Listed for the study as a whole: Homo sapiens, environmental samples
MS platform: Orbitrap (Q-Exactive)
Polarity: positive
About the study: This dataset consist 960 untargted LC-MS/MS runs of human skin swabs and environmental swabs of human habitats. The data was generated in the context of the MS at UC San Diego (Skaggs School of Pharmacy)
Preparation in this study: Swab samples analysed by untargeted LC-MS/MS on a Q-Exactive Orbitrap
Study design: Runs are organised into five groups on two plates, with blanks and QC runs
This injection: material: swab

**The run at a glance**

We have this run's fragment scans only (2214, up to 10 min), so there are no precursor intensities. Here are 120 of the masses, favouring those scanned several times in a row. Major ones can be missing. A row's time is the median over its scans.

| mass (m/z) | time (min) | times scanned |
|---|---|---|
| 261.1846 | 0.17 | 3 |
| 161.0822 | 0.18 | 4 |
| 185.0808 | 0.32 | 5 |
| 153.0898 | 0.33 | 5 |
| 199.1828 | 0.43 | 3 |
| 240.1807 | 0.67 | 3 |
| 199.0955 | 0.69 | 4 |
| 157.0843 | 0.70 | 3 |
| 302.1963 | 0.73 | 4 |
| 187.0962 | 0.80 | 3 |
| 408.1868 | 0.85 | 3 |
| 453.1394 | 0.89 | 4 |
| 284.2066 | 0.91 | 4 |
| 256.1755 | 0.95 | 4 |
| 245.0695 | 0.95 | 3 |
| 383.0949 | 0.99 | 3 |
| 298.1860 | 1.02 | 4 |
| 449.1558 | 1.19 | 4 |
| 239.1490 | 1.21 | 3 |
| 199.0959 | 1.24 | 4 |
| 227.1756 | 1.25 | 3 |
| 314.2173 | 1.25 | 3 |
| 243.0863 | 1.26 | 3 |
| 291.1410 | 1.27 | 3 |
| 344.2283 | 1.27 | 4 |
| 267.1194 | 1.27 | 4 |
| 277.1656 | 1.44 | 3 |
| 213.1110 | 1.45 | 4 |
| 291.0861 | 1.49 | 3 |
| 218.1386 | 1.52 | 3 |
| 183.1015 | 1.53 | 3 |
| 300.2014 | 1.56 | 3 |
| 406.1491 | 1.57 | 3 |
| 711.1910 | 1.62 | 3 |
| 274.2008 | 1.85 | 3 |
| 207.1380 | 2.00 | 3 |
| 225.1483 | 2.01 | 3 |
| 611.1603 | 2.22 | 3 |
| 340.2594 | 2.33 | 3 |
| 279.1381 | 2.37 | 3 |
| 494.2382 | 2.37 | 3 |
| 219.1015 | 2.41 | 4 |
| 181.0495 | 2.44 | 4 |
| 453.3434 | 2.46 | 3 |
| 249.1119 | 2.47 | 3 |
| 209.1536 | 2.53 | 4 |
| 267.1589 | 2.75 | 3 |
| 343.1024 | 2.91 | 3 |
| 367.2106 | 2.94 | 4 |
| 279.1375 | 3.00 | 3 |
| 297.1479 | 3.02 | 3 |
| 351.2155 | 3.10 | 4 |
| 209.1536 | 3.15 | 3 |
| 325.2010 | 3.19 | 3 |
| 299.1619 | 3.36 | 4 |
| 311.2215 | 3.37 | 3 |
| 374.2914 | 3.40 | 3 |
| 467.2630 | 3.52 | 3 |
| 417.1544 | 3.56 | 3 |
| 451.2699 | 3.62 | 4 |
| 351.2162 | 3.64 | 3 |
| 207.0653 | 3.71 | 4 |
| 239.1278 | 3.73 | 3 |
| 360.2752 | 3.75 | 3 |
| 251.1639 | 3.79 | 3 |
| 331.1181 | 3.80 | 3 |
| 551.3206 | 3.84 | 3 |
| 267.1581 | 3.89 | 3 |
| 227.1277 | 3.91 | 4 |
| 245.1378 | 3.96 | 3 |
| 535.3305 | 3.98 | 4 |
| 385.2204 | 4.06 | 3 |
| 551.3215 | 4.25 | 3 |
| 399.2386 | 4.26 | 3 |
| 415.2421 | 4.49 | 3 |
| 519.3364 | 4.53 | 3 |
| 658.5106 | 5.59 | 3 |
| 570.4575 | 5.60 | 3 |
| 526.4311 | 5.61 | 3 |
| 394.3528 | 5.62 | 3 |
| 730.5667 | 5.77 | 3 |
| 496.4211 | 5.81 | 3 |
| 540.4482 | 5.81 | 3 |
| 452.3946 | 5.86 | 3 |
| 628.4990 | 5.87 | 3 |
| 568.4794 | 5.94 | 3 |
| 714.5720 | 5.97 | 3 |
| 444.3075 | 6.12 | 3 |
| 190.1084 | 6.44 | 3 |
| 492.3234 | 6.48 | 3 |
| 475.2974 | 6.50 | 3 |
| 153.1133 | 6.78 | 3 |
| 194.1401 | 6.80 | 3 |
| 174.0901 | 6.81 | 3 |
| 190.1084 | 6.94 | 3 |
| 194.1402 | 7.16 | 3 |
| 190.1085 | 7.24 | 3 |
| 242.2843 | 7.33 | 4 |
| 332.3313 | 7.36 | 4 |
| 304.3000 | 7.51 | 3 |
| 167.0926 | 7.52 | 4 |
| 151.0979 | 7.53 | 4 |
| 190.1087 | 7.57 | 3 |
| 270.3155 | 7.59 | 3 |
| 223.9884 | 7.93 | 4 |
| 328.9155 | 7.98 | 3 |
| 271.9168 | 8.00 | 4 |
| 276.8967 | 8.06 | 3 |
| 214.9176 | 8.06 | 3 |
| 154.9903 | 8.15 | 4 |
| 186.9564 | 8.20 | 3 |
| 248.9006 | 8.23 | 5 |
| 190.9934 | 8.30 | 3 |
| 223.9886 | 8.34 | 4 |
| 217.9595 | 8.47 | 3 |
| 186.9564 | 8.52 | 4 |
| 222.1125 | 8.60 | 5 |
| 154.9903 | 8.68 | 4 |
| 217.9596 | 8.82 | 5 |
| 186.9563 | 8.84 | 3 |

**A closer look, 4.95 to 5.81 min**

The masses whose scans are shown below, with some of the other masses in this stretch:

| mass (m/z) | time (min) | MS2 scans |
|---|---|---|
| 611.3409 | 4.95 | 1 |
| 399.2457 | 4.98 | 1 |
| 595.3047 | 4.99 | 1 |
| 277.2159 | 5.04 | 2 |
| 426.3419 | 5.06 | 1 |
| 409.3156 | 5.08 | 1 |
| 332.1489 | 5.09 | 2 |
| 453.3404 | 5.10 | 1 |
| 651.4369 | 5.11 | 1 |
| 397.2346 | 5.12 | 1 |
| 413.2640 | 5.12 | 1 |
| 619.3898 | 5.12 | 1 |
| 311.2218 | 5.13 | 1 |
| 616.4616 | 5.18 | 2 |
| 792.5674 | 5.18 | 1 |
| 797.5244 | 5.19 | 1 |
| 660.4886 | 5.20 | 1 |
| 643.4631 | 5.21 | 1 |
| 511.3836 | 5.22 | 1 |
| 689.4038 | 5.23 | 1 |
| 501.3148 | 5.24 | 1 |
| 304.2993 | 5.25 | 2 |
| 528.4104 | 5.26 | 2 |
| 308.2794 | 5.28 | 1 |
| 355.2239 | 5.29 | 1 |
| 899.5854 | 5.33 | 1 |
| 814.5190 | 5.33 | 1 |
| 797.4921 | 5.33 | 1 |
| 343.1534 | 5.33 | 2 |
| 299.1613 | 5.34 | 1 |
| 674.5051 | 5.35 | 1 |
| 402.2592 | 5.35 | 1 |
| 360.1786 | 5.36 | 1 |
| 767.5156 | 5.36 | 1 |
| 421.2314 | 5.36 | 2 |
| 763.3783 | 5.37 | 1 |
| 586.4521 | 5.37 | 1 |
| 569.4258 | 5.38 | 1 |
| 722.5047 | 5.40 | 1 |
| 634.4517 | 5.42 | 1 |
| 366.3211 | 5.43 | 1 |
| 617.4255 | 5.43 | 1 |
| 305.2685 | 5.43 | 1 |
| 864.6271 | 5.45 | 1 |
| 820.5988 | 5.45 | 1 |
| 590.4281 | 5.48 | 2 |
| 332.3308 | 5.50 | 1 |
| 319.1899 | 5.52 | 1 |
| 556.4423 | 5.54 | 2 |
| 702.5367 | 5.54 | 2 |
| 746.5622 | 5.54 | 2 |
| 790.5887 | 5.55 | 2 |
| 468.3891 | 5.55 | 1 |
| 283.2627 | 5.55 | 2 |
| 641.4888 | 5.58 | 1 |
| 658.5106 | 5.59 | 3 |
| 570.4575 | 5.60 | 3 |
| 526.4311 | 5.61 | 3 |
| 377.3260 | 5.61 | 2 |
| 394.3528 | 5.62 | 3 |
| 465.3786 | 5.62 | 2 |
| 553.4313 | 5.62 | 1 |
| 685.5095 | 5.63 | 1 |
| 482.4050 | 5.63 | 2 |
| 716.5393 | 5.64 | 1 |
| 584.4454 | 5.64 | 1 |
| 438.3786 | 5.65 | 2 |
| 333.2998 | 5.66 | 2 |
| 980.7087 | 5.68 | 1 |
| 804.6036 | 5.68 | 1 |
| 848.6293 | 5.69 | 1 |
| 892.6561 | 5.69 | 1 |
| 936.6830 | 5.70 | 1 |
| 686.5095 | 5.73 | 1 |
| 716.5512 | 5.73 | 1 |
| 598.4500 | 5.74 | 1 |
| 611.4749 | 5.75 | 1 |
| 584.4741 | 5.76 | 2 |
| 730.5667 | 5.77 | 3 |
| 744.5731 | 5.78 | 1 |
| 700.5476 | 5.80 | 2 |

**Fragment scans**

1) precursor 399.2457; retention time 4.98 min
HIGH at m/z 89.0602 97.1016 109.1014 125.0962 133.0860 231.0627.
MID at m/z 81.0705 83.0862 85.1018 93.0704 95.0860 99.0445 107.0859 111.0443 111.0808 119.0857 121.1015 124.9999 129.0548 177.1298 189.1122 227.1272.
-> Low-mass fragments fit 133.0860 C6H13O3+, 129.0548 C6H9O3+, 125.0962 C8H13O+, 121.1015 C9H13+, 119.0857 C9H11+, 111.0808 C7H11O+, 111.0443 C6H7O2+, 109.1014 C8H13+, 107.0859 C8H11+, 99.0445 C5H7O2+, 97.1016 C7H13+, 95.0860 C7H11+, 93.0704 C7H9+, 89.0602 C4H9O2+, 85.1018 C6H13+, 83.0862 C6H11+, 81.0705 C6H9+. Often a marker: 133.0860 (polyethylene glycol unit), 89.0602 (polyethylene glycol unit); isomers are possible. Formula: undetermined. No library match.

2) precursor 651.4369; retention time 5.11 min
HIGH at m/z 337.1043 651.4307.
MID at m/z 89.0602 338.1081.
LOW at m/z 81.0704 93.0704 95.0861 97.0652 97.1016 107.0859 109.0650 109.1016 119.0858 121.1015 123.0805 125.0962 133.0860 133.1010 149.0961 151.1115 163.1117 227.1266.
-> Low-mass fragments fit 163.1117 C11H15O+, 151.1115 C10H15O+, 149.0961 C10H13O+, 133.1010 C10H13+, 133.0860 C6H13O3+, 125.0962 C8H13O+, 123.0805 C8H11O+, 121.1015 C9H13+, 119.0858 C9H11+, 109.1016 C8H13+, 109.0650 C7H9O+, 107.0859 C8H11+, 97.1016 C7H13+, 97.0652 C6H9O+, 95.0861 C7H11+, 93.0704 C7H9+, 89.0602 C4H9O2+, 81.0704 C6H9+. Often a marker: 133.0860 (polyethylene glycol unit), 89.0602 (polyethylene glycol unit); isomers are possible. Formula: undetermined. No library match.

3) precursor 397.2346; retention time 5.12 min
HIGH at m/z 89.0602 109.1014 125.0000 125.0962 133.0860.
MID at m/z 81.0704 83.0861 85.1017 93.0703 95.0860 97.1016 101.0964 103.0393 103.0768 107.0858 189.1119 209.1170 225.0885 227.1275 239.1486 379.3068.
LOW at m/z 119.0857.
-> Formula candidates: C18H38O7P+, score 0.52. The first would be C18H37O7P as [M+H]+. Under C18H38O7P+: fragment formulas: 225.0885 C8H18O5P+, 209.1170 C12H17O3+, 189.1119 C9H17O4+, 133.0860 C6H13O3+, 125.0962 C8H13O+, 125.0000 C2H6O4P+, 119.0857 C9H11+, 109.1014 C8H13+, 107.0858 C8H11+, 103.0393 C4H7O3+, 101.0964 C6H13O+, 97.1016 C7H13+, 95.0860 C7H11+, 93.0703 C7H9+, 89.0602 C4H9O2+, 85.1017 C6H13+, 83.0861 C6H11+, 81.0704 C6H9+. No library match.

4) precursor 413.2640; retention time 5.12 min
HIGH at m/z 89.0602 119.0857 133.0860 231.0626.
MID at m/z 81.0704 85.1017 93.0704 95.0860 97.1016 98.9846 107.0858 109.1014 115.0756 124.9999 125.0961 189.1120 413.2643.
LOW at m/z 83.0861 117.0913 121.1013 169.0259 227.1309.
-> Low-mass fragments fit 133.0860 C6H13O3+, 125.0961 C8H13O+, 121.1013 C9H13+, 119.0857 C9H11+, 117.0913 C6H13O2+, 115.0756 C6H11O2+, 109.1014 C8H13+, 107.0858 C8H11+, 97.1016 C7H13+, 95.0860 C7H11+, 93.0704 C7H9+, 89.0602 C4H9O2+, 85.1017 C6H13+, 83.0861 C6H11+, 81.0704 C6H9+. Often a marker: 133.0860 (polyethylene glycol unit), 89.0602 (polyethylene glycol unit); isomers are possible. Formula: undetermined. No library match.

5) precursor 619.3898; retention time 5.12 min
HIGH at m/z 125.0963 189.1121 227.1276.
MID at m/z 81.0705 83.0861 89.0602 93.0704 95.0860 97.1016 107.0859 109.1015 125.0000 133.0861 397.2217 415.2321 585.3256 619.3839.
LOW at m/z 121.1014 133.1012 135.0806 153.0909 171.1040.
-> Low-mass fragments fit 135.0806 C9H11O+, 133.1012 C10H13+, 133.0861 C6H13O3+, 125.0963 C8H13O+, 121.1014 C9H13+, 109.1015 C8H13+, 107.0859 C8H11+, 97.1016 C7H13+, 95.0860 C7H11+, 93.0704 C7H9+, 89.0602 C4H9O2+, 83.0861 C6H11+, 81.0705 C6H9+. Often a marker: 133.0861 (polyethylene glycol unit), 89.0602 (polyethylene glycol unit); isomers are possible. Formula: undetermined. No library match.

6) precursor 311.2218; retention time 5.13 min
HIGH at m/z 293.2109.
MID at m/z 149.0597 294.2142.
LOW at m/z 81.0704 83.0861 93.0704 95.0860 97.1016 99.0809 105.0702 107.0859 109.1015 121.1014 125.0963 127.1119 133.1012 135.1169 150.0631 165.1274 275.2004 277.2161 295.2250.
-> C18H31O4+; most likely C18H30O4 as [M+H]+. No structure assigned.
Assigned peaks:
- 81.0704 = C6H9+
- 83.0861 = C6H11+
- 93.0704 = C7H9+
- 95.0860 = C7H11+
- 97.1016 = C7H13+
- 99.0809 = C6H11O+
- 107.0859 = C8H11+
- 109.1015 = C8H13+
- 121.1014 = C9H13+
- 125.0963 = C8H13O+
- 127.1119 = C8H15O+
- 149.0597 = C9H9O2+
- 275.2004 = C18H27O2+
- 293.2109 = C18H29O3+

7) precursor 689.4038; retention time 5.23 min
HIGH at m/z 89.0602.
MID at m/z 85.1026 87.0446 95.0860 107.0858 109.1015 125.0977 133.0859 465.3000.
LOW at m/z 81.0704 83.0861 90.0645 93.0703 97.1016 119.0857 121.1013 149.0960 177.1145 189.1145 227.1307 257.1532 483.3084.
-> Low-mass fragments fit 149.0960 C10H13O+, 133.0859 C6H13O3+, 121.1013 C9H13+, 119.0857 C9H11+, 109.1015 C8H13+, 107.0858 C8H11+, 97.1016 C7H13+, 95.0860 C7H11+, 93.0703 C7H9+, 89.0602 C4H9O2+, 87.0446 C4H7O2+, 83.0861 C6H11+, 81.0704 C6H9+. Often a marker: 133.0859 (polyethylene glycol unit), 89.0602 (polyethylene glycol unit); isomers are possible. Formula candidates: C34H61N2O10S+, score 0.18. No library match.

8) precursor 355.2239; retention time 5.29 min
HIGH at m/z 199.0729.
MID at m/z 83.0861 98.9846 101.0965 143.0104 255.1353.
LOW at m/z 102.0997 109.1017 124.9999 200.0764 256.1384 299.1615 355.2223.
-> C16H36O6P+; most likely C16H35O6P as [M+H]+. No structure assigned.
Assigned peaks:
- 83.0861 = C6H11+
- 98.9846 = H4O4P+
- 101.0965 = C6H13O+
- 124.9999 = C2H6O4P+
- 143.0104 = C2H8O5P+
- 199.0729 = C6H16O5P+
- 255.1353 = C10H24O5P+
- 299.1615 = C12H28O6P+
- 355.2223 = precursor
Structure candidates for C16H35O6P [M+H]+, most likely first:
- 22% CCCCOCCOP(=O)(OCCCC)OCCOCCCC (in silico)
- 78% other

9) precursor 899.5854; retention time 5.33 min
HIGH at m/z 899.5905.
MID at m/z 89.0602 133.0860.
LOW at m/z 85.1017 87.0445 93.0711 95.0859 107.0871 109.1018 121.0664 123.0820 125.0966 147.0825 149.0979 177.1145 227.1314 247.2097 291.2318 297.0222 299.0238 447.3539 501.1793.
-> Low-mass fragments fit 133.0860 C6H13O3+, 125.0966 C8H13O+, 109.1018 C8H13+, 95.0859 C7H11+, 89.0602 C4H9O2+, 87.0445 C4H7O2+, 85.1017 C6H13+. Often a marker: 133.0860 (polyethylene glycol unit), 89.0602 (polyethylene glycol unit); isomers are possible. Formula: undetermined. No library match.

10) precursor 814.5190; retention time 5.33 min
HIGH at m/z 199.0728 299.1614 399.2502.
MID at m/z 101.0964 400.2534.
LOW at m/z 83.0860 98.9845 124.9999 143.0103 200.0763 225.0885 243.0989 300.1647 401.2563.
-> [2M+NH4]+ of C18H39O7P, probably Tri(butoxyethyl)phosphate, CCCCOCCOP(=O)(OCCOCCCC)OCCOCCCC. This ion alone may not settle the call.
Assigned peaks:
- 83.0860 = C6H11+
- 98.9845 = H4O4P+
- 101.0964 = C6H13O+ (*CCOCCCC)
- 143.0103 = C2H8O5P+
- 199.0728 = C6H16O5P+
- 299.1614 = C12H28O6P+ (*OP(=O)(OCCOCCCC)OCCOCCCC)
- 399.2502 = C18H40O7P+

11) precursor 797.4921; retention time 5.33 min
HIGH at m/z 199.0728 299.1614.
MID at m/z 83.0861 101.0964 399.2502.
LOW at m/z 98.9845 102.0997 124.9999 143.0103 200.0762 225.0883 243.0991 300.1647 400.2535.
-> Comes out with scan 10, and the two masses fit one molecule, C18H39O7P, as [2M+NH4]+ there and [2M+H]+ here. That would make the ion C36H79O14P2+.
Assigned peaks:
- 83.0861 = C6H11+
- 98.9845 = H4O4P+
- 101.0964 = C6H13O+
- 143.0103 = C2H8O5P+
- 199.0728 = C6H16O5P+
- 299.1614 = C12H28O6P+
- 399.2502 = C18H40O7P+

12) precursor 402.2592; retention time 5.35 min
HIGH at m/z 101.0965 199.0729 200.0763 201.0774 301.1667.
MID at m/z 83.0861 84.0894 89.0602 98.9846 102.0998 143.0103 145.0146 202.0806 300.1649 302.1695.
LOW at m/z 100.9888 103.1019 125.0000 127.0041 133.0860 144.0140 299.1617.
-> Low-mass fragments fit 133.0860 C6H13O3+, 101.0965 C6H13O+, 89.0602 C4H9O2+, 83.0861 C6H11+. Often a marker: 89.0602 (polyethylene glycol unit); isomers are possible. Formula: undetermined. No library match.

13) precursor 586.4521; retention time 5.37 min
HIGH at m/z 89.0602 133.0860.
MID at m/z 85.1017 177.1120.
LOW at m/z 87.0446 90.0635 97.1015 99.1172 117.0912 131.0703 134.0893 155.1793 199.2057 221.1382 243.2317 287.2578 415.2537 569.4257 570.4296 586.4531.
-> Tentatively CCCCCCCCCCCOCCOCCOCCOCCOCCOCCOCCOCCOCCO or a related isomer (C29H60O10, [M+NH4]+). Likely class: Organooxygen compounds.
Assigned peaks:
- 85.1017 = C6H13+
- 87.0446 = C4H7O2+
- 89.0602 = C4H9O2+
- 117.0912 = C6H13O2+
- 133.0860 = C6H13O3+
- 177.1120 = C8H17O4+
- 221.1382 = C10H21O5+
- 243.2317 = C15H31O2+
- 287.2578 = C17H35O3+
- 569.4257 = C29H61O10+
- 586.4531 = precursor

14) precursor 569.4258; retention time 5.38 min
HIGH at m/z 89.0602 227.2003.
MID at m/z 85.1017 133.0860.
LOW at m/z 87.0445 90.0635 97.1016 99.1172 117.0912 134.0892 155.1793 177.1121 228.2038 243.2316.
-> Elutes with scan 13, and the two masses fit one molecule, C29H60O10, as [M+NH4]+ there and [M+H]+ here. The ion is then C29H61O10+.
Assigned peaks:
- 85.1017 = C6H13+
- 87.0445 = C4H7O2+
- 89.0602 = C4H9O2+
- 117.0912 = C6H13O2+
- 133.0860 = C6H13O3+
- 177.1121 = C8H17O4+
- 227.2003 = C14H27O2+

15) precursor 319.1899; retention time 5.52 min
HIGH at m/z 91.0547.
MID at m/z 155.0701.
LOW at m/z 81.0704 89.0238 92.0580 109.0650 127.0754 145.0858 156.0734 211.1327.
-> C19H27O4+; most likely C19H26O4 as [M+H]+. No structure assigned.
Assigned peaks:
- 81.0704 = C6H9+
- 89.0238 = C3H5O3+
- 91.0547 = C7H7+
- 109.0650 = C7H9O+
- 127.0754 = C7H11O2+
- 145.0858 = C7H13O3+
- 155.0701 = C8H11O3+
- 211.1327 = C12H19O3+
Structure candidates for C19H26O4 [M+H]+, most likely first:
- 18% 2-O-benzyl 1-O-butyl cyclohexane-1,2-dicarboxylate, CCCCOC(=O)C1CCCCC1C(=O)OCc1ccccc1
- 5% CC(C)COC(=O)C1CCCCC1C(=O)OCc1ccccc1
- 77% other

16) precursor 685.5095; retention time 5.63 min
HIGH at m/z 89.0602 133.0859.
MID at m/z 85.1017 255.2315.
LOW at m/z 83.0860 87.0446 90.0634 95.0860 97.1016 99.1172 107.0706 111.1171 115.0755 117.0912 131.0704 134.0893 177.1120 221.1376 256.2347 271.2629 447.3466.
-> Formula candidates: C35H73O12+, score 0.53. The first would be C35H72O12 as [M+H]+. Under C35H73O12+: fragment formulas: 255.2315 C16H31O2+, 177.1120 C8H17O4+, 133.0859 C6H13O3+, 117.0912 C6H13O2+, 97.1016 C7H13+, 89.0602 C4H9O2+, 87.0446 C4H7O2+, 85.1017 C6H13+. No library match.

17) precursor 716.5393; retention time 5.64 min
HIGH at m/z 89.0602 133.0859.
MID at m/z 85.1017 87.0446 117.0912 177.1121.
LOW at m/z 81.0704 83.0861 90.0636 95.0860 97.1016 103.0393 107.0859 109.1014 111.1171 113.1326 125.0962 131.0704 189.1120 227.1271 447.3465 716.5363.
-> Low-mass fragments fit 133.0859 C6H13O3+, 117.0912 C6H13O2+, 111.1171 C8H15+, 109.1014 C8H13+, 103.0393 C4H7O3+, 97.1016 C7H13+, 95.0860 C7H11+, 89.0602 C4H9O2+, 87.0446 C4H7O2+, 85.1017 C6H13+, 83.0861 C6H11+. Often a marker: 133.0859 (polyethylene glycol unit), 89.0602 (polyethylene glycol unit); isomers are possible. Formula: undetermined. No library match.

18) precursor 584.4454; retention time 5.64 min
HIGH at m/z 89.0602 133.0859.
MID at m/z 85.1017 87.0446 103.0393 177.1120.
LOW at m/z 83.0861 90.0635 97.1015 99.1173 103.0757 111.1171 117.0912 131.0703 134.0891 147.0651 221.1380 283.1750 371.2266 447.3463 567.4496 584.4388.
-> Tentatively Polidocanol, CCCCCCCCCCCCOCCOCCOCCOCCOCCOCCOCCOCCOCCO or a related isomer (C30H62O10, [M+H]+). The selected precursor is its M+1 isotope peak.

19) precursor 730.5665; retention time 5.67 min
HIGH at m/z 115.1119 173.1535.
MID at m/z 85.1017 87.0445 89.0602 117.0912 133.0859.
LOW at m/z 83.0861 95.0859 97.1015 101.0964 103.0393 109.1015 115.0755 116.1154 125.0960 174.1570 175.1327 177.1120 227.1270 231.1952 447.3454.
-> Tentatively CCCCCCCCCCCCCCCOCCOCCOCCOCCOCCOCCOCCOCCOCCOCCOCCO or a related isomer (C37H76O12, [M+NH4]+). Likely class: Organooxygen compounds. A better scan would help confirm this.
Assigned peaks:
- 83.0861 = C6H11+
- 85.1017 = C6H13+
- 87.0445 = C4H7O2+
- 89.0602 = C4H9O2+
- 95.0859 = C7H11+
- 97.1015 = C7H13+
- 101.0964 = C6H13O+
- 103.0393 = C4H7O3+
- 109.1015 = C8H13+
- 115.0755 = C6H11O2+
- 115.1119 = C7H15O+
- 117.0912 = C6H13O2+
- 125.0960 = C8H13O+
- 133.0859 = C6H13O3+
- 173.1535 = C10H21O2+
- 175.1327 = C9H19O3+
- 177.1120 = C8H17O4+
- 231.1952 = C13H27O3+
Structure candidates for C37H76O12 [M+NH4]+, most likely first:
- 30% CCCCCCCCCCCCCCCOCCOCCOCCOCCOCCOCCOCCOCCOCCOCCOCCO
- 70% other

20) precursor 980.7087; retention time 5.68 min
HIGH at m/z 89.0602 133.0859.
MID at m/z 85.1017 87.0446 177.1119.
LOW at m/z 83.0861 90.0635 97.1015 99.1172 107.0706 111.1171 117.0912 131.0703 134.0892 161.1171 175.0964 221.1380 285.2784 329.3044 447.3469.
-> Tentatively CCCCCCCCCCCCCCOCCOCCOCCOCCOCCOCCOCCOCCOCCOCCOCCOCCOCCOCCOCCOCCOCCO or a related isomer (C48H98O18, [M+NH4]+).
Assigned peaks:
- 85.1017 = C6H13+
- 87.0446 = C4H7O2+
- 89.0602 = C4H9O2+
- 97.1015 = C7H13+
- 117.0912 = C6H13O2+
- 131.0703 = C6H11O3+
- 133.0859 = C6H13O3+
- 177.1119 = C8H17O4+
Structure candidates for C48H98O18 [M+NH4]+, most likely first:
- 30% CCCCCCCCCCCCCCOCCOCCOCCOCCOCCOCCOCCOCCOCCOCCOCCOCCOCCOCCOCCOCCOCCO
- 70% other

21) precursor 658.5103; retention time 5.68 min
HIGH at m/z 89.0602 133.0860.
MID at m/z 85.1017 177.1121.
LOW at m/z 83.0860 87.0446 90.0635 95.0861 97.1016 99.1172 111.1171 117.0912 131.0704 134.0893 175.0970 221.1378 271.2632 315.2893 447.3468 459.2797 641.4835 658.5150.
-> Tentatively C13-Alcohol-10-ethoxylate, CCCCCCCCCCCCCOCCOCCOCCOCCOCCOCCOCCOCCOCCOCCO or a related isomer (C33H68O11, [M+NH4]+).
Assigned peaks:
- 85.1017 = C6H13+
- 87.0446 = C4H7O2+
- 89.0602 = C4H9O2+
- 97.1016 = C7H13+
- 117.0912 = C6H13O2+
- 133.0860 = C6H13O3+
- 177.1121 = C8H17O4+
- 271.2632 = C17H35O2+
- 641.4835 = C33H69O11+
- 658.5150 = precursor
Structure candidates for C33H68O11 [M+NH4]+, most likely first:
- 41% C13-Alcohol-10-ethoxylate, CCCCCCCCCCCCCOCCOCCOCCOCCOCCOCCOCCOCCOCCOCCO
- 5% CC(C)CCCCCCCCCCOCCOCCOCCOCCOCCOCCOCCOCCOCCOCCO
- 54% other

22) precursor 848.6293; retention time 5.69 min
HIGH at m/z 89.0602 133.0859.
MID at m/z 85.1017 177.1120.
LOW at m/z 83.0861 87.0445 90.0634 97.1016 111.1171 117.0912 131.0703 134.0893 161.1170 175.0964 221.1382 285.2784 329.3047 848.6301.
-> C42H90NO15+; most likely C42H86O15 as [M+NH4]+. No structure assigned.
Assigned peaks:
- 85.1017 = C6H13+
- 87.0445 = C4H7O2+
- 89.0602 = C4H9O2+
- 97.1016 = C7H13+
- 117.0912 = C6H13O2+
- 131.0703 = C6H11O3+
- 133.0859 = C6H13O3+
- 177.1120 = C8H17O4+
- 285.2784 = C18H37O2+
- 848.6301 = precursor
Structure candidates for C42H86O15 [M+NH4]+, most likely first:
- 47% CCCCCCCCCCCCCCOCCOCCOCCOCCOCCOCCOCCOCCOCCOCCOCCOCCOCCOCCO
- 53% other

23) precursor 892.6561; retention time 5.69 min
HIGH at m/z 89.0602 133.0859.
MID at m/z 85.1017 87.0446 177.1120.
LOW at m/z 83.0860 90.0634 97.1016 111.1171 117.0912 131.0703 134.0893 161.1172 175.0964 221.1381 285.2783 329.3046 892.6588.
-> Tentatively CCCCCCCCCCCCCCOCCOCCOCCOCCOCCOCCOCCOCCOCCOCCOCCOCCOCCOCCOCCO or a related isomer (C44H90O16, [M+NH4]+).
Assigned peaks:
- 85.1017 = C6H13+
- 87.0446 = C4H7O2+
- 89.0602 = C4H9O2+
- 97.1016 = C7H13+
- 117.0912 = C6H13O2+
- 131.0703 = C6H11O3+
- 133.0859 = C6H13O3+
- 177.1120 = C8H17O4+
- 285.2783 = C18H37O2+
- 892.6588 = precursor
Structure candidates for C44H90O16 [M+NH4]+, most likely first:
- 33% CCCCCCCCCCCCCCOCCOCCOCCOCCOCCOCCOCCOCCOCCOCCOCCOCCOCCOCCOCCO
- 67% other

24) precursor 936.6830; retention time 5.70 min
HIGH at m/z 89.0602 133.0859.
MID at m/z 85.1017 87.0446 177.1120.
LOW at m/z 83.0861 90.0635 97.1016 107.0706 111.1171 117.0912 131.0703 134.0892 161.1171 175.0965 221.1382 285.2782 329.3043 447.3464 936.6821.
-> Tentatively CCCCCCCCCCCCCCOCCOCCOCCOCCOCCOCCOCCOCCOCCOCCOCCOCCOCCOCCOCCOCCO or a related isomer (C46H94O17, [M+NH4]+).
Assigned peaks:
- 85.1017 = C6H13+
- 87.0446 = C4H7O2+
- 89.0602 = C4H9O2+
- 97.1016 = C7H13+
- 117.0912 = C6H13O2+
- 131.0703 = C6H11O3+
- 133.0859 = C6H13O3+
- 177.1120 = C8H17O4+
- 285.2782 = C18H37O2+
- 936.6821 = precursor
Structure candidates for C46H94O17 [M+NH4]+, most likely first:
- 41% CCCCCCCCCCCCCCOCCOCCOCCOCCOCCOCCOCCOCCOCCOCCOCCOCCOCCOCCOCCOCCO
- 59% other

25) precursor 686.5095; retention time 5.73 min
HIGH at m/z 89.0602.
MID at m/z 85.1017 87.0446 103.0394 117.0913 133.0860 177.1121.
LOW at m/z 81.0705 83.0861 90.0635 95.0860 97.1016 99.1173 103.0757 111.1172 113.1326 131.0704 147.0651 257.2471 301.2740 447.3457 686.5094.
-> Low-mass fragments fit 147.0651 C6H11O4+, 133.0860 C6H13O3+, 131.0704 C6H11O3+, 117.0913 C6H13O2+, 113.1326 C8H17+, 111.1172 C8H15+, 103.0757 C5H11O2+, 103.0394 C4H7O3+, 99.1173 C7H15+, 97.1016 C7H13+, 89.0602 C4H9O2+, 87.0446 C4H7O2+, 85.1017 C6H13+, 83.0861 C6H11+. Often a marker: 133.0860 (polyethylene glycol unit), 89.0602 (polyethylene glycol unit); isomers are possible. Formula: undetermined. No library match.

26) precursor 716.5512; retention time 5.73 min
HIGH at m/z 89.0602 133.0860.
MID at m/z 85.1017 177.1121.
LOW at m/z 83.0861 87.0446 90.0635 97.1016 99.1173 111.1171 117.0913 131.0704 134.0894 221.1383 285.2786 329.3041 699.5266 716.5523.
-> Tentatively CCCCCCCCCCCCCCOCCOCCOCCOCCOCCOCCOCCOCCOCCOCCOCCO or a related isomer (C36H74O12, [M+NH4]+).
Assigned peaks:
- 85.1017 = C6H13+
- 87.0446 = C4H7O2+
- 89.0602 = C4H9O2+
- 97.1016 = C7H13+
- 117.0913 = C6H13O2+
- 133.0860 = C6H13O3+
- 177.1121 = C8H17O4+
- 221.1383 = C10H21O5+
- 285.2786 = C18H37O2+
- 716.5523 = precursor

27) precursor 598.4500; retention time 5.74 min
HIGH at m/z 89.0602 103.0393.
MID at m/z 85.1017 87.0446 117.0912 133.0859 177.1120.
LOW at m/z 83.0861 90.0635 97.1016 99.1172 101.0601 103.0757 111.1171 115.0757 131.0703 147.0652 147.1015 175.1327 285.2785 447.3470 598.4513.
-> Tentatively CCCCCCCCCCCCCCOCCOCCOCCOCCOCCOCCOCCOCC(=O)O or a related isomer (C30H60O10, [M+NH4]+).
Assigned peaks:
- 83.0861 = C6H11+
- 85.1017 = C6H13+
- 87.0446 = C4H7O2+
- 89.0602 = C4H9O2+
- 97.1016 = C7H13+
- 99.1172 = C7H15+
- 101.0601 = C5H9O2+
- 103.0393 = C4H7O3+
- 103.0757 = C5H11O2+
- 111.1171 = C8H15+
- 115.0757 = C6H11O2+
- 117.0912 = C6H13O2+
- 131.0703 = C6H11O3+
- 133.0859 = C6H13O3+
- 147.0652 = C6H11O4+
- 147.1015 = C7H15O3+
- 175.1327 = C9H19O3+
- 177.1120 = C8H17O4+
- 285.2785 = C18H37O2+
- 598.4513 = precursor

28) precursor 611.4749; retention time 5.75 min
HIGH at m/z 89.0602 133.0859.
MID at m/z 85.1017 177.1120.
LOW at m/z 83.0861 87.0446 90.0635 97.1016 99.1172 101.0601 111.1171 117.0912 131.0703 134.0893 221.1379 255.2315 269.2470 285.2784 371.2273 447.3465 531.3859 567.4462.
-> Tentatively CCCCCCCCCCCCCCOCCOCCOCCOCCOCCOCCOCCOCCOCCO or a related isomer (C32H66O10, [M+H]+).
Assigned peaks:
- 83.0861 = C6H11+
- 85.1017 = C6H13+
- 87.0446 = C4H7O2+
- 89.0602 = C4H9O2+
- 97.1016 = C7H13+
- 117.0912 = C6H13O2+
- 133.0859 = C6H13O3+
- 177.1120 = C8H17O4+
- 255.2315 = C16H31O2+
- 269.2470 = C17H33O2+
- 285.2784 = C18H37O2+
- 567.4462 = C30H63O9+
Structure candidates for C32H66O10 [M+H]+, most likely first:
- 40% CCCCCCCCCCCCCCOCCOCCOCCOCCOCCOCCOCCOCCOCCO
- 60% other

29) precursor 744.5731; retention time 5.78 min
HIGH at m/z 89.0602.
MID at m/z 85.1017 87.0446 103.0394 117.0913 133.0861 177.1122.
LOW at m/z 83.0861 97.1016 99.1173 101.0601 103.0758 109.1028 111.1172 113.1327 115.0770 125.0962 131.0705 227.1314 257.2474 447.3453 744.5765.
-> Low-mass fragments fit 133.0861 C6H13O3+, 131.0705 C6H11O3+, 117.0913 C6H13O2+, 111.1172 C8H15+, 103.0394 C4H7O3+, 101.0601 C5H9O2+, 99.1173 C7H15+, 97.1016 C7H13+, 89.0602 C4H9O2+, 87.0446 C4H7O2+, 85.1017 C6H13+, 83.0861 C6H11+. Often a marker: 133.0861 (polyethylene glycol unit), 89.0602 (polyethylene glycol unit); isomers are possible. Formula: undetermined. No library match.

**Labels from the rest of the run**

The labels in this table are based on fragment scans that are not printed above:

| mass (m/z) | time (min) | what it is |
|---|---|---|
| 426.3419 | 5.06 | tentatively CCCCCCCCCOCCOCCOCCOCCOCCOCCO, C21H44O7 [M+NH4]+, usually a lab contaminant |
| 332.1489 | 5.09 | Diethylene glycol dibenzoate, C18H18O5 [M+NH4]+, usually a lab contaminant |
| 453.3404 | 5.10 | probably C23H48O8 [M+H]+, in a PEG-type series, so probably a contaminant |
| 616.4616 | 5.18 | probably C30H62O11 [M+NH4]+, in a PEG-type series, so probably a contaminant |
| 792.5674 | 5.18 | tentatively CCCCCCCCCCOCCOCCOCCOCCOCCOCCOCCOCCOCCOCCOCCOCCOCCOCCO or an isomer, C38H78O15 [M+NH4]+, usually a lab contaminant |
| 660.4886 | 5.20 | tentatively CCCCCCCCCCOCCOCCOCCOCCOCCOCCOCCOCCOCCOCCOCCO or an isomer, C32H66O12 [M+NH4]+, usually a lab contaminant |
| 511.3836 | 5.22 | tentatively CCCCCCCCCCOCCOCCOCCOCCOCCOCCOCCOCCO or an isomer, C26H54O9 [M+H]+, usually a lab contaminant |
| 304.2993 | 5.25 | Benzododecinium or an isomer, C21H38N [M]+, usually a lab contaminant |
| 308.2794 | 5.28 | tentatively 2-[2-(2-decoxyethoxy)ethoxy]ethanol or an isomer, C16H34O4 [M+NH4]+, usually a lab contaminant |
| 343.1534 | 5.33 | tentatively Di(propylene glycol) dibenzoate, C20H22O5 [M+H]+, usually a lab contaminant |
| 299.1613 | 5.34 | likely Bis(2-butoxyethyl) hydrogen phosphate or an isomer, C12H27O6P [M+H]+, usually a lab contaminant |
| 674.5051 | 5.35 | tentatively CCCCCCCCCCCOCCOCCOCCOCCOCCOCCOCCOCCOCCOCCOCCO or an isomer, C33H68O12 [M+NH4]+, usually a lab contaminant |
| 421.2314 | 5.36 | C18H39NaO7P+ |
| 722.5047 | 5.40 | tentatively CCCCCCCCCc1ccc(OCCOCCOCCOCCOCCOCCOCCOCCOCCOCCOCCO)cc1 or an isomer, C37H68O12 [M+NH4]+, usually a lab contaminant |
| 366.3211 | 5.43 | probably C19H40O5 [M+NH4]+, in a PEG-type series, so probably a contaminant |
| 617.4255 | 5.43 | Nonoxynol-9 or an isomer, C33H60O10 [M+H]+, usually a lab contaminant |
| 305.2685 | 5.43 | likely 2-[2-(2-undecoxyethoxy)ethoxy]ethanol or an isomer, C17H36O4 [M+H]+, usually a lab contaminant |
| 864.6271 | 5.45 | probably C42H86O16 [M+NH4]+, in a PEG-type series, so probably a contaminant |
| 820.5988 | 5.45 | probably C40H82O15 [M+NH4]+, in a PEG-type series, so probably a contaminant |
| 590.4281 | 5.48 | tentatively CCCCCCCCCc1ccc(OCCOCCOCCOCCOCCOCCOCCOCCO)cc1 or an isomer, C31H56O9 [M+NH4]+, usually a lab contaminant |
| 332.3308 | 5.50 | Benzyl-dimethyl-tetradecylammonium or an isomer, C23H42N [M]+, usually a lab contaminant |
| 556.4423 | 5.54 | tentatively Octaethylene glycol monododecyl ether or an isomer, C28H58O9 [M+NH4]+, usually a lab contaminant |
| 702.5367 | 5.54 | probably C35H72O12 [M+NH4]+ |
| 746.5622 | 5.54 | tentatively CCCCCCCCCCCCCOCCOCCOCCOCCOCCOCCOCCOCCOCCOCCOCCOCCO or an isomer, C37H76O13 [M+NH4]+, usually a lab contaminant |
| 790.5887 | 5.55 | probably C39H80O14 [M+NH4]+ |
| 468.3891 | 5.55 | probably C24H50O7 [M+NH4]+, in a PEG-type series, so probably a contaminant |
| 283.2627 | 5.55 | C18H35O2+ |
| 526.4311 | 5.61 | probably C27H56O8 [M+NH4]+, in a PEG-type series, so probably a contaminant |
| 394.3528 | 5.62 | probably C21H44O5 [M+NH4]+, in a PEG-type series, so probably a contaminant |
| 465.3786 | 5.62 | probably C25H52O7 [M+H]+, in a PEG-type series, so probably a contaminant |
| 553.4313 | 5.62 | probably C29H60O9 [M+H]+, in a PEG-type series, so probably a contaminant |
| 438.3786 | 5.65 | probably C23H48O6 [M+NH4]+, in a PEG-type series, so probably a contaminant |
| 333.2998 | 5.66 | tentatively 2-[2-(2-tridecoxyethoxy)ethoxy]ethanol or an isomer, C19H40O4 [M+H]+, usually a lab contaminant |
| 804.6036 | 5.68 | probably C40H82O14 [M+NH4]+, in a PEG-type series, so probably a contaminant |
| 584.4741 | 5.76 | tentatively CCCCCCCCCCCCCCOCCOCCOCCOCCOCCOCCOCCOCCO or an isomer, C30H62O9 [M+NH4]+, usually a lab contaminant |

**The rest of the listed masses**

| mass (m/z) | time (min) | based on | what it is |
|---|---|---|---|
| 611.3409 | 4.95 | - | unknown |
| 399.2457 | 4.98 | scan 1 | unknown |
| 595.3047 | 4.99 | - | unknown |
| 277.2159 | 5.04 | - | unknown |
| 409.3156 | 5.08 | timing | probably [M+H]+ of the molecule that gives 426.3419 (tentatively CCCCCCCCCOCCOCCOCCOCCOCCOCCO), usually a lab contaminant |
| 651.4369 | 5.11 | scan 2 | unknown |
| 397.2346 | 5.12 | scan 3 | unknown |
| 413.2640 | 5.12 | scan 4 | unknown |
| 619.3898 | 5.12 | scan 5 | unknown |
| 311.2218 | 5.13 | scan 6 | probably C18H30O4 [M+H]+ |
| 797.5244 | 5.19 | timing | probably [M+Na]+ of the molecule that gives 792.5674 (C38H78O15), usually a lab contaminant |
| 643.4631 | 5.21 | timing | probably [M+H]+ of the molecule that gives 660.4886 (tentatively CCCCCCCCCCOCCOCCOCCOCCOCCOCCOCCOCCOCCOCCOCCO or an isomer), usually a lab contaminant |
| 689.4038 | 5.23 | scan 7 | unknown |
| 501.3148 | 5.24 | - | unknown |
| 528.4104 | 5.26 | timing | probably [M+NH4]+ of the molecule that gives 511.3836 (tentatively CCCCCCCCCCOCCOCCOCCOCCOCCOCCOCCOCCO or an isomer), usually a lab contaminant |
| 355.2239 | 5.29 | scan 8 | probably C16H35O6P [M+H]+ |
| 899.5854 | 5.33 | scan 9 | unknown |
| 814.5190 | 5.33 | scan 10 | likely Tri(butoxyethyl)phosphate, C18H39O7P [2M+NH4]+, usually a lab contaminant |
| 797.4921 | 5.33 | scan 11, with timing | probably [2M+H]+ of the molecule that gives 814.5190 (likely Tri(butoxyethyl)phosphate), usually a lab contaminant |
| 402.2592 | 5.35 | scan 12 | unknown |
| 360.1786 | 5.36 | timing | probably [M+NH4]+ of the molecule that gives 343.1534 (tentatively Di(propylene glycol) dibenzoate), usually a lab contaminant |
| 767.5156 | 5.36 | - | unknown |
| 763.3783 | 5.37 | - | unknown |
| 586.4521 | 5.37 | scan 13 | tentatively CCCCCCCCCCCOCCOCCOCCOCCOCCOCCOCCOCCOCCO or an isomer, C29H60O10 [M+NH4]+, usually a lab contaminant |
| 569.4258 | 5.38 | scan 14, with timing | probably [M+H]+ of the molecule that gives 586.4521 (tentatively CCCCCCCCCCCOCCOCCOCCOCCOCCOCCOCCOCCOCCO or an isomer), usually a lab contaminant |
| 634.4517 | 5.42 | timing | probably [M+NH4]+ of the molecule that gives 617.4255 (Nonoxynol-9 or an isomer), usually a lab contaminant |
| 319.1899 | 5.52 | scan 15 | probably C19H26O4 [M+H]+ |
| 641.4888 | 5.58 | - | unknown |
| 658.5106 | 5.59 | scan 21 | tentatively C13-Alcohol-10-ethoxylate or an isomer, C33H68O11 [M+NH4]+, usually a lab contaminant |
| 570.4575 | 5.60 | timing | probably [M+NH4]+ of the molecule that gives 553.4313 (C29H60O9), in a PEG-type series, so probably a contaminant |
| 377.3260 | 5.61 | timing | probably [M+H]+ of the molecule that gives 394.3528 (C21H44O5), in a PEG-type series, so probably a contaminant |
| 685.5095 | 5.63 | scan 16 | unknown |
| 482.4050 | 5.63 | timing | probably [M+NH4]+ of the molecule that gives 465.3786 (C25H52O7), in a PEG-type series, so probably a contaminant |
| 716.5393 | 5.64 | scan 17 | unknown |
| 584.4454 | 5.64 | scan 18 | perhaps an isotope peak of C30H63O10+ |
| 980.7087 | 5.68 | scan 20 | tentatively CCCCCCCCCCCCCCOCCOCCOCCOCCOCCOCCOCCOCCOCCOCCOCCOCCOCCOCCOCCOCCOCCO or an isomer, C48H98O18 [M+NH4]+, usually a lab contaminant |
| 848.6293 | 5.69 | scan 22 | probably C42H86O15 [M+NH4]+, in a PEG-type series, so probably a contaminant |
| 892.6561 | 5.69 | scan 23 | tentatively CCCCCCCCCCCCCCOCCOCCOCCOCCOCCOCCOCCOCCOCCOCCOCCOCCOCCOCCOCCO or an isomer, C44H90O16 [M+NH4]+, usually a lab contaminant |
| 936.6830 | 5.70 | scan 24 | tentatively CCCCCCCCCCCCCCOCCOCCOCCOCCOCCOCCOCCOCCOCCOCCOCCOCCOCCOCCOCCOCCO or an isomer, C46H94O17 [M+NH4]+, usually a lab contaminant |
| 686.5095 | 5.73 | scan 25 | unknown |
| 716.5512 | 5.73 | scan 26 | tentatively CCCCCCCCCCCCCCOCCOCCOCCOCCOCCOCCOCCOCCOCCOCCOCCO or an isomer, C36H74O12 [M+NH4]+, usually a lab contaminant |
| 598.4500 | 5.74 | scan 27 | tentatively CCCCCCCCCCCCCCOCCOCCOCCOCCOCCOCCOCCOCC(=O)O or an isomer, C30H60O10 [M+NH4]+, usually a lab contaminant |
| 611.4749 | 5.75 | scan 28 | tentatively CCCCCCCCCCCCCCOCCOCCOCCOCCOCCOCCOCCOCCOCCO or an isomer, C32H66O10 [M+H]+, usually a lab contaminant |
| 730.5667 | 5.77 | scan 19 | tentatively CCCCCCCCCCCCCCCOCCOCCOCCOCCOCCOCCOCCOCCOCCOCCOCCO or an isomer, C37H76O12 [M+NH4]+, usually a lab contaminant |
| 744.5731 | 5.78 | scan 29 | unknown |
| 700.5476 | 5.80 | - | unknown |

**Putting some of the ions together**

- At 5.06 min, 2 masses probably come from one molecule, tentatively CCCCCCCCCOCCOCCOCCOCCOCCOCCO (C21H44O7), usually a lab contaminant: 426.3419 [M+NH4]+ and 409.3156 [M+H]+.
- At 5.18 min, 2 masses probably come from one molecule, tentatively CCCCCCCCCCOCCOCCOCCOCCOCCOCCOCCOCCOCCOCCOCCOCCOCCOCCO or an isomer (C38H78O15), usually a lab contaminant: 792.5674 [M+NH4]+ and 797.5244 [M+Na]+.
- At 5.20 min, 2 masses probably come from one molecule, tentatively CCCCCCCCCCOCCOCCOCCOCCOCCOCCOCCOCCOCCOCCOCCO or an isomer (C32H66O12), usually a lab contaminant: 660.4886 [M+NH4]+ and 643.4631 [M+H]+.
- At 5.22 min, 2 masses probably come from one molecule, tentatively CCCCCCCCCCOCCOCCOCCOCCOCCOCCOCCOCCO or an isomer (C26H54O9), usually a lab contaminant: 511.3836 [M+H]+ and 528.4104 [M+NH4]+.
- At 5.33 min, 2 masses probably come from one molecule, likely Tri(butoxyethyl)phosphate (C18H39O7P), usually a lab contaminant: 814.5190 [2M+NH4]+ and 797.4921 [2M+H]+.
- At 5.33 min, 2 masses probably come from one molecule, tentatively Di(propylene glycol) dibenzoate (C20H22O5), usually a lab contaminant: 343.1534 [M+H]+ and 360.1786 [M+NH4]+.
- At 5.37 min, 2 masses probably come from one molecule, tentatively CCCCCCCCCCCOCCOCCOCCOCCOCCOCCOCCOCCOCCO or an isomer (C29H60O10), usually a lab contaminant: 586.4521 [M+NH4]+ and 569.4258 [M+H]+.
- At 5.43 min, 2 masses probably come from one molecule, Nonoxynol-9 or an isomer (C33H60O10), usually a lab contaminant: 617.4255 [M+H]+ and 634.4517 [M+NH4]+.
- At 5.62 min, 2 masses probably come from one molecule, C21H44O5, in a PEG-type series, so probably a contaminant: 394.3528 [M+NH4]+ and 377.3260 [M+H]+.
- At 5.62 min, 2 masses probably come from one molecule, C25H52O7, in a PEG-type series, so probably a contaminant: 465.3786 [M+H]+ and 482.4050 [M+NH4]+.
- At 5.62 min, 2 masses probably come from one molecule, C29H60O9, in a PEG-type series, so probably a contaminant: 553.4313 [M+H]+ and 570.4575 [M+NH4]+.